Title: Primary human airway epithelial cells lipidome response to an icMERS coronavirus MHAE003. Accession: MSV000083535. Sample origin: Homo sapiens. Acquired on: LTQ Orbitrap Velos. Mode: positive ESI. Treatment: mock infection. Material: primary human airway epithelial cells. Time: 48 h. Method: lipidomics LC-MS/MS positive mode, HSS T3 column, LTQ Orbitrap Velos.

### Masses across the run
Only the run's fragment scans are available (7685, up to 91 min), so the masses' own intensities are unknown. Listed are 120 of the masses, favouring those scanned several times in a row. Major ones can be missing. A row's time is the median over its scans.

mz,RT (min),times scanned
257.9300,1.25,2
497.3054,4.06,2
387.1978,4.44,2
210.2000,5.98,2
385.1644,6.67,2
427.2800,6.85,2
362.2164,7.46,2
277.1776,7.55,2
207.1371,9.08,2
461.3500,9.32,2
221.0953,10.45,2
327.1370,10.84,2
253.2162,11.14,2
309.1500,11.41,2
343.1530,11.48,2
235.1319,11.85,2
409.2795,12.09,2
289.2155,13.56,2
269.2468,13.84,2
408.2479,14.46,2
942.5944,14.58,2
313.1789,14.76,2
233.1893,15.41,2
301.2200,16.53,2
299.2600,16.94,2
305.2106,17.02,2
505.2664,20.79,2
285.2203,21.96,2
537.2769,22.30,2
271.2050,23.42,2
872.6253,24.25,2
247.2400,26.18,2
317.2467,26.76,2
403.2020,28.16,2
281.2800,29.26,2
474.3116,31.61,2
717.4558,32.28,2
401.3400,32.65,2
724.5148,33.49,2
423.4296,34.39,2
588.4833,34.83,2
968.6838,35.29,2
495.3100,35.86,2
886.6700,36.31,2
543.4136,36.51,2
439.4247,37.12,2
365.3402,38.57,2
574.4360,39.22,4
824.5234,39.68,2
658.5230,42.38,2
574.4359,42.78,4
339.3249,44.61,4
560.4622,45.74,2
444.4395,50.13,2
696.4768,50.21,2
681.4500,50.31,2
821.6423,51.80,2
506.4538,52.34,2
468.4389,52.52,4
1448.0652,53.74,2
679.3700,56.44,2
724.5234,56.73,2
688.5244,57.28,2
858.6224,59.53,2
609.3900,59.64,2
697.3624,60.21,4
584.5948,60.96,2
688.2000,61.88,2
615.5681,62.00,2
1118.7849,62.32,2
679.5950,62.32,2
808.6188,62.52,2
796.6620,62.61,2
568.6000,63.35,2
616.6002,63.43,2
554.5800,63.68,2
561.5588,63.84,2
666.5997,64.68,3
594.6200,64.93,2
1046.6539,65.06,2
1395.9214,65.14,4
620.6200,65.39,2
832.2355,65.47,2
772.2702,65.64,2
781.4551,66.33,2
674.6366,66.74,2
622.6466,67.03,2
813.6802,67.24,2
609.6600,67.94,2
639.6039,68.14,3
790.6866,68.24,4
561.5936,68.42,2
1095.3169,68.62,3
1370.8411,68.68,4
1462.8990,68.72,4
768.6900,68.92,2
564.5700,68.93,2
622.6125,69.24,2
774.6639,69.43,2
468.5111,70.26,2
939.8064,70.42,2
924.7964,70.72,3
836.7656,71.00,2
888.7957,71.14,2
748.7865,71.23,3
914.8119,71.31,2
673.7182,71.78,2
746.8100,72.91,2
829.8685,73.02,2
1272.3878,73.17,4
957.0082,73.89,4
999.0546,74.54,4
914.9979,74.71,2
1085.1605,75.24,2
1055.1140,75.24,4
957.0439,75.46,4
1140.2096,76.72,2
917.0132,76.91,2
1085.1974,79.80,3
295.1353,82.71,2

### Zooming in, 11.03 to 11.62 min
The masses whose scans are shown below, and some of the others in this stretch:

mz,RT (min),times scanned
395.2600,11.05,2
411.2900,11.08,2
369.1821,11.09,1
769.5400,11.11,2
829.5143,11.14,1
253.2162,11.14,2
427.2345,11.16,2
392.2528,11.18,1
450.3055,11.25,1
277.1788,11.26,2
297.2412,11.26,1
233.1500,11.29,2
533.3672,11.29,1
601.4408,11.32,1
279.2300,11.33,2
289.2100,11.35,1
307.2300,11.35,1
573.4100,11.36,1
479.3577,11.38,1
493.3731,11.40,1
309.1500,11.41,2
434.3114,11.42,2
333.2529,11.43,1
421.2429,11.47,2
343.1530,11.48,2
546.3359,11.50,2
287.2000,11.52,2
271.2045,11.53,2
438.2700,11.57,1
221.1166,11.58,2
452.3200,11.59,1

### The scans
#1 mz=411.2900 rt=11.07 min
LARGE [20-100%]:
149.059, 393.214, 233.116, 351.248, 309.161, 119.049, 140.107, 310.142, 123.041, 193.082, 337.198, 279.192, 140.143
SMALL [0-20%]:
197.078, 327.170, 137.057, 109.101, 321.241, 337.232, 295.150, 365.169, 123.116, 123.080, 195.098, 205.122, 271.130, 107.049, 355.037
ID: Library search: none. Formula: undetermined. By mass alone: 140.143 C9H18N+, 123.116 C9H15+, 109.101 C8H13+, 107.049 C7H7O+.

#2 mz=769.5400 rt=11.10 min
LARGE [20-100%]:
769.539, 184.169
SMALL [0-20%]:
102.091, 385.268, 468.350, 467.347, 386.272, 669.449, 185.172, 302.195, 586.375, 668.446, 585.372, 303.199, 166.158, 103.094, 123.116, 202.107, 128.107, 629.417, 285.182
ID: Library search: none. Formula: undetermined. By mass alone: 166.158 C11H20N+, 123.116 C9H15+.

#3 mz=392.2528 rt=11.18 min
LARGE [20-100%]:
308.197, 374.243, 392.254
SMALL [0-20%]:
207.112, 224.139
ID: Ion C21H34N3O4+, likely [M+H]+ of C21H33N3O4; structure open.
Ranked candidates for C21H33N3O4 [M+H]+: CC(C)(C)C(=O)Nc1cc(NC(=O)C(C)(C)C)c(O)c(NC(=O)C(C)(C)C)c1 (in silico) (0.04) | CC(C)CC(=O)Nc1cc(NC(=O)CC(C)C)c(O)c(NC(=O)CC(C)C)c1 (in silico) (0.04) | CCCCC(=O)Nc1cc(NC(=O)CCCC)c(O)c(NC(=O)CCCC)c1 (in silico) (0.03) | something else (0.89)
Peak formulas, by exact mass: m/z 207.112 C11H15N2O2+ | m/z 308.197 C16H26N3O3+ | m/z 374.243 C21H32N3O3+ | m/z 392.254 C21H34N3O4+ precursor

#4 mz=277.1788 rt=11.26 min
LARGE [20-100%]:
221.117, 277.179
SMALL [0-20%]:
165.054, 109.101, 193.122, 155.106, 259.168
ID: Ion formula C17H25O3+; adduct and structure open.
Peak formulas, by exact mass: m/z 109.101 C8H13+ | m/z 155.106 C9H15O2+ | m/z 165.054 C9H9O3+ | m/z 193.122 C12H17O2+ | m/z 221.117 C13H17O3+ | m/z 277.179 C17H25O3+ precursor

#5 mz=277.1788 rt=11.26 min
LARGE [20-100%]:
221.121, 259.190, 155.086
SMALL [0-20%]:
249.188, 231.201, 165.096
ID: Ion formula C17H25O3+; adduct and structure open. This scan alone may not settle the call. Some main peaks are unassigned, so the spectrum may be mixed.

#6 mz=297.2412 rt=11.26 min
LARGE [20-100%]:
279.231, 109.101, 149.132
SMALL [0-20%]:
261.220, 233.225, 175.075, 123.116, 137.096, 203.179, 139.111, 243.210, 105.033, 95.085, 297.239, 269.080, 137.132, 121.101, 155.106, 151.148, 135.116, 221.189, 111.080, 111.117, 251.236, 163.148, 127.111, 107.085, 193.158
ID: Ion formula C18H33O3+; adduct and structure open.
Peak formulas, by exact mass: m/z 95.085 C7H11+ | m/z 105.033 C7H5O+ | m/z 107.085 C8H11+ | m/z 109.101 C8H13+ | m/z 111.080 C7H11O+ | m/z 111.117 C8H15+ | m/z 121.101 C9H13+ | m/z 123.116 C9H15+ | m/z 127.111 C8H15O+ | m/z 135.116 C10H15+ | m/z 137.096 C9H13O+ | m/z 137.132 C10H17+ | m/z 139.111 C9H15O+ | m/z 149.132 C11H17+ | m/z 151.148 C11H19+ | m/z 155.106 C9H15O2+ | m/z 163.148 C12H19+ | m/z 203.179 C15H23+ | m/z 221.189 C15H25O+ | m/z 233.225 C17H29+ | m/z 243.210 C18H27+ | m/z 251.236 C17H31O+ | m/z 261.220 C18H29O+ | m/z 279.231 C18H31O2+ | m/z 297.239 C18H33O3+ precursor

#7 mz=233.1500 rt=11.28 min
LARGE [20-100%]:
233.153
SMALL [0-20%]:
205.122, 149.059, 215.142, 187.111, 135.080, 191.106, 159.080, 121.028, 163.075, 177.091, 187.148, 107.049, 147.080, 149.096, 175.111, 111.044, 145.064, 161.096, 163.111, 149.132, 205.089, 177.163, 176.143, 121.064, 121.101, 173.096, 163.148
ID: Ion C15H21O2+, likely [M+H]+ of C15H20O2; structure open.
Peak formulas, by exact mass: m/z 107.049 C7H7O+ | m/z 111.044 C6H7O2+ | m/z 121.028 C7H5O2+ | m/z 121.064 C8H9O+ | m/z 121.101 C9H13+ | m/z 135.080 C9H11O+ | m/z 145.064 C10H9O+ | m/z 147.080 C10H11O+ | m/z 149.059 C9H9O2+ | m/z 149.096 C10H13O+ | m/z 149.132 C11H17+ | m/z 159.080 C11H11O+ | m/z 161.096 C11H13O+ | m/z 163.075 C10H11O2+ | m/z 163.111 C11H15O+ | m/z 175.111 C12H15O+ | m/z 177.091 C11H13O2+ | m/z 177.163 C13H21+ | m/z 187.111 C13H15O+ | m/z 187.148 C14H19+ | m/z 191.106 C12H15O2+ | m/z 205.122 C13H17O2+ | m/z 215.142 C15H19O+ | m/z 233.153 C15H21O2+ precursor

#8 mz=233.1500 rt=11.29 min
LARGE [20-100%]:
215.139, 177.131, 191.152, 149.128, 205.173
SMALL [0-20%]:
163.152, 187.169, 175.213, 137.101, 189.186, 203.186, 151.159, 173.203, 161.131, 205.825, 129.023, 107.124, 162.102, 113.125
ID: Ion formula C13H22NaO2+; adduct and structure open. Another ion of the same compound would help confirm this. Some main peaks are unassigned, so the spectrum may be mixed.

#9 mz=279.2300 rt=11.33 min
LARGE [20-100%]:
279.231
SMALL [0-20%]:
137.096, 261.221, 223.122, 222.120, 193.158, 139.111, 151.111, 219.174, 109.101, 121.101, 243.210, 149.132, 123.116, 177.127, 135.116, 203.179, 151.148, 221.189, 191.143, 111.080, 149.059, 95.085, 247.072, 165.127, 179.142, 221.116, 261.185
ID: Ion formula C18H31O2+; adduct and structure open.
Peak formulas, by exact mass: m/z 95.085 C7H11+ | m/z 109.101 C8H13+ | m/z 111.080 C7H11O+ | m/z 121.101 C9H13+ | m/z 123.116 C9H15+ | m/z 135.116 C10H15+ | m/z 137.096 C9H13O+ | m/z 139.111 C9H15O+ | m/z 149.132 C11H17+ | m/z 151.111 C10H15O+ | m/z 151.148 C11H19+ | m/z 165.127 C11H17O+ | m/z 177.127 C12H17O+ | m/z 179.142 C12H19O+ | m/z 191.143 C13H19O+ | m/z 193.158 C13H21O+ | m/z 203.179 C15H23+ | m/z 219.174 C15H23O+ | m/z 221.189 C15H25O+ | m/z 243.210 C18H27+ | m/z 261.221 C18H29O+ | m/z 279.231 C18H31O2+ precursor

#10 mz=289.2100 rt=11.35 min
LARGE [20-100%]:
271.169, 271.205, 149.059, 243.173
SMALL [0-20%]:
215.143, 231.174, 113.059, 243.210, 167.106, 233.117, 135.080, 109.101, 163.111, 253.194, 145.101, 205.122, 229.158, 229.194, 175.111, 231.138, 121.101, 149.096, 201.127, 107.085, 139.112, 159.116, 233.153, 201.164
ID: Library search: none. Formula: undetermined. By mass alone: 109.101 C8H13+.

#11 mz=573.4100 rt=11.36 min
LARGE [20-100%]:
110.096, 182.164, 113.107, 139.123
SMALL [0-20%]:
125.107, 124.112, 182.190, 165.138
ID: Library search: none. Formula: undetermined. By mass alone: 139.123 C8H15N2+, 113.107 C6H13N2+, 110.096 C7H12N+.

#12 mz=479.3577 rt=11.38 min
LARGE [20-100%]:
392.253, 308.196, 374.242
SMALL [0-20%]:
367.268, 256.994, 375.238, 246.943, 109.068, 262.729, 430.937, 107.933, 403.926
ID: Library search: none. Ranked ion formulas (unconfirmed): C26H47N4O4+, score 0.08.

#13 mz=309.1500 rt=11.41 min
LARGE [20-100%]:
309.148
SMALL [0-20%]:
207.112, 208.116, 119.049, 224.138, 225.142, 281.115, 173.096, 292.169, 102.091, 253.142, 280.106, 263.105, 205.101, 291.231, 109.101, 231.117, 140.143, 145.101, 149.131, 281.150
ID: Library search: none. Formula: undetermined. By mass alone: 145.101 C11H13+, 109.101 C8H13+.

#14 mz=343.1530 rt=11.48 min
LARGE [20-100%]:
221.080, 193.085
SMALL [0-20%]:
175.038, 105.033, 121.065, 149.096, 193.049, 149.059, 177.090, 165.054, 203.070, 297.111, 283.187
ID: Ion C20H23O5+, likely [M+H]+ of C20H22O5; structure open.
Peak formulas, by exact mass: m/z 105.033 C7H5O+ | m/z 121.065 C8H9O+ | m/z 149.059 C9H9O2+ | m/z 149.096 C10H13O+ | m/z 165.054 C9H9O3+ | m/z 175.038 C10H7O3+ | m/z 177.090 C11H13O2+ | m/z 193.049 C10H9O4+ | m/z 193.085 C11H13O3+ | m/z 221.080 C12H13O4+

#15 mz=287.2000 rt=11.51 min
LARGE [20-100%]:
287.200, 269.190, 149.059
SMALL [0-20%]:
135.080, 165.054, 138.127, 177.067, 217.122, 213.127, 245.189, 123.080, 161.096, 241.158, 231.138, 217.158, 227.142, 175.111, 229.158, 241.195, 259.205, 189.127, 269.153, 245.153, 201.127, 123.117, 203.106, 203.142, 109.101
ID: Ion formula C19H27O2+; adduct and structure open.
Peak formulas, by exact mass: m/z 109.101 C8H13+ | m/z 123.080 C8H11O+ | m/z 123.117 C9H15+ | m/z 135.080 C9H11O+ | m/z 149.059 C9H9O2+ | m/z 161.096 C11H13O+ | m/z 175.111 C12H15O+ | m/z 189.127 C13H17O+ | m/z 201.127 C14H17O+ | m/z 203.106 C13H15O2+ | m/z 203.142 C14H19O+ | m/z 213.127 C15H17O+ | m/z 217.122 C14H17O2+ | m/z 217.158 C15H21O+ | m/z 227.142 C16H19O+ | m/z 229.158 C16H21O+ | m/z 231.138 C15H19O2+ | m/z 241.158 C17H21O+ | m/z 241.195 C18H25+ | m/z 245.153 C16H21O2+ | m/z 245.189 C17H25O+ | m/z 259.205 C18H27O+ | m/z 269.190 C19H25O+ | m/z 287.200 C19H27O2+ precursor

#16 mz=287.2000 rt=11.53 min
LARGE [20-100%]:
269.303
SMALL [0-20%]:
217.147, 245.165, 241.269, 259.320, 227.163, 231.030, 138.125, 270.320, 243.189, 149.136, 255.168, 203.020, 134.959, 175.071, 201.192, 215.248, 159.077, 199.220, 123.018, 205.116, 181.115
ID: Ion formula C19H27O2+; adduct and structure open. This scan alone may not settle the call. Some main peaks are unassigned, so the spectrum may be mixed.

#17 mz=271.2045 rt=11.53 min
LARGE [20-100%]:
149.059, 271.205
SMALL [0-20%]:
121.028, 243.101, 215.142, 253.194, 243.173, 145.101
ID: Ion formula probably C19H27O+.

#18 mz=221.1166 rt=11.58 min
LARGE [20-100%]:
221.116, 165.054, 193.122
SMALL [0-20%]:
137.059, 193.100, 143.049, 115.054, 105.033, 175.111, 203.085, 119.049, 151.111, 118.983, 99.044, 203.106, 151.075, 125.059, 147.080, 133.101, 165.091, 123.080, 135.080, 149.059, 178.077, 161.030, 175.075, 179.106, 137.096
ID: Ion C13H17O3+, likely [M+H]+ of C13H16O3; structure open.
Ranked candidates for C13H16O3 [M+H]+: 8-methoxy-2,2-dimethyl-3,4-dihydrochromene-6-carbaldehyde, COc1cc(C=O)cc2c1OC(C)(C)CC2 (0.28) | something else (0.72)
Peak formulas, by exact mass: m/z 99.044 C5H7O2+ | m/z 105.033 C7H5O+ | m/z 115.054 C9H7+ | m/z 119.049 C8H7O+ | m/z 123.080 C8H11O+ | m/z 125.059 C7H9O2+ | m/z 133.101 C10H13+ | m/z 135.080 C9H11O+ | m/z 137.059 C8H9O2+ | m/z 137.096 C9H13O+ | m/z 143.049 C10H7O+ | m/z 147.080 C10H11O+ | m/z 149.059 C9H9O2+ | m/z 151.075 C9H11O2+ | m/z 151.111 C10H15O+ | m/z 165.054 C9H9O3+ | m/z 165.091 C10H13O2+ | m/z 175.075 C11H11O2+ | m/z 175.111 C12H15O+ | m/z 179.106 C11H15O2+ | m/z 193.122 C12H17O2+ | m/z 203.106 C13H15O2+ | m/z 221.116 C13H17O3+ precursor

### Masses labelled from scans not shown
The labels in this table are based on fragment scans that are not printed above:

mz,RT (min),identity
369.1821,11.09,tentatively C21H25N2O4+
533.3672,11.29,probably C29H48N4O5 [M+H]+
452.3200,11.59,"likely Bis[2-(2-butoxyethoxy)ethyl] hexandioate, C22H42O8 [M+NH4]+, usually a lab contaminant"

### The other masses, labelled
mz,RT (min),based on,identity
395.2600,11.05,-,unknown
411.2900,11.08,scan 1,unknown
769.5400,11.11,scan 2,unknown
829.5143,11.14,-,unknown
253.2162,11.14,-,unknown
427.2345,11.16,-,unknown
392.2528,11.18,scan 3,probably C21H33N3O4 [M+H]+
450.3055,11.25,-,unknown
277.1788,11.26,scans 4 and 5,C17H25O3+
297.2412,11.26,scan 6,C18H33O3+
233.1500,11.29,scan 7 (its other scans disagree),probably C15H20O2 [M+H]+
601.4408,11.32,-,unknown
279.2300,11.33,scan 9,C18H31O2+
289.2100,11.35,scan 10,unknown
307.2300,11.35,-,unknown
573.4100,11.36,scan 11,unknown
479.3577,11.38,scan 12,unknown
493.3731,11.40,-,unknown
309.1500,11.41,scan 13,unknown
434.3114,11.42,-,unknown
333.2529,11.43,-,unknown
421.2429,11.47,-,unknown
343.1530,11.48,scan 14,probably C20H22O5 [M+H]+
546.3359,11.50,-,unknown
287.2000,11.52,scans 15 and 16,C19H27O2+
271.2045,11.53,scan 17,tentatively C19H27O+
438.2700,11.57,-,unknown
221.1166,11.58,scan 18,probably C13H16O3 [M+H]+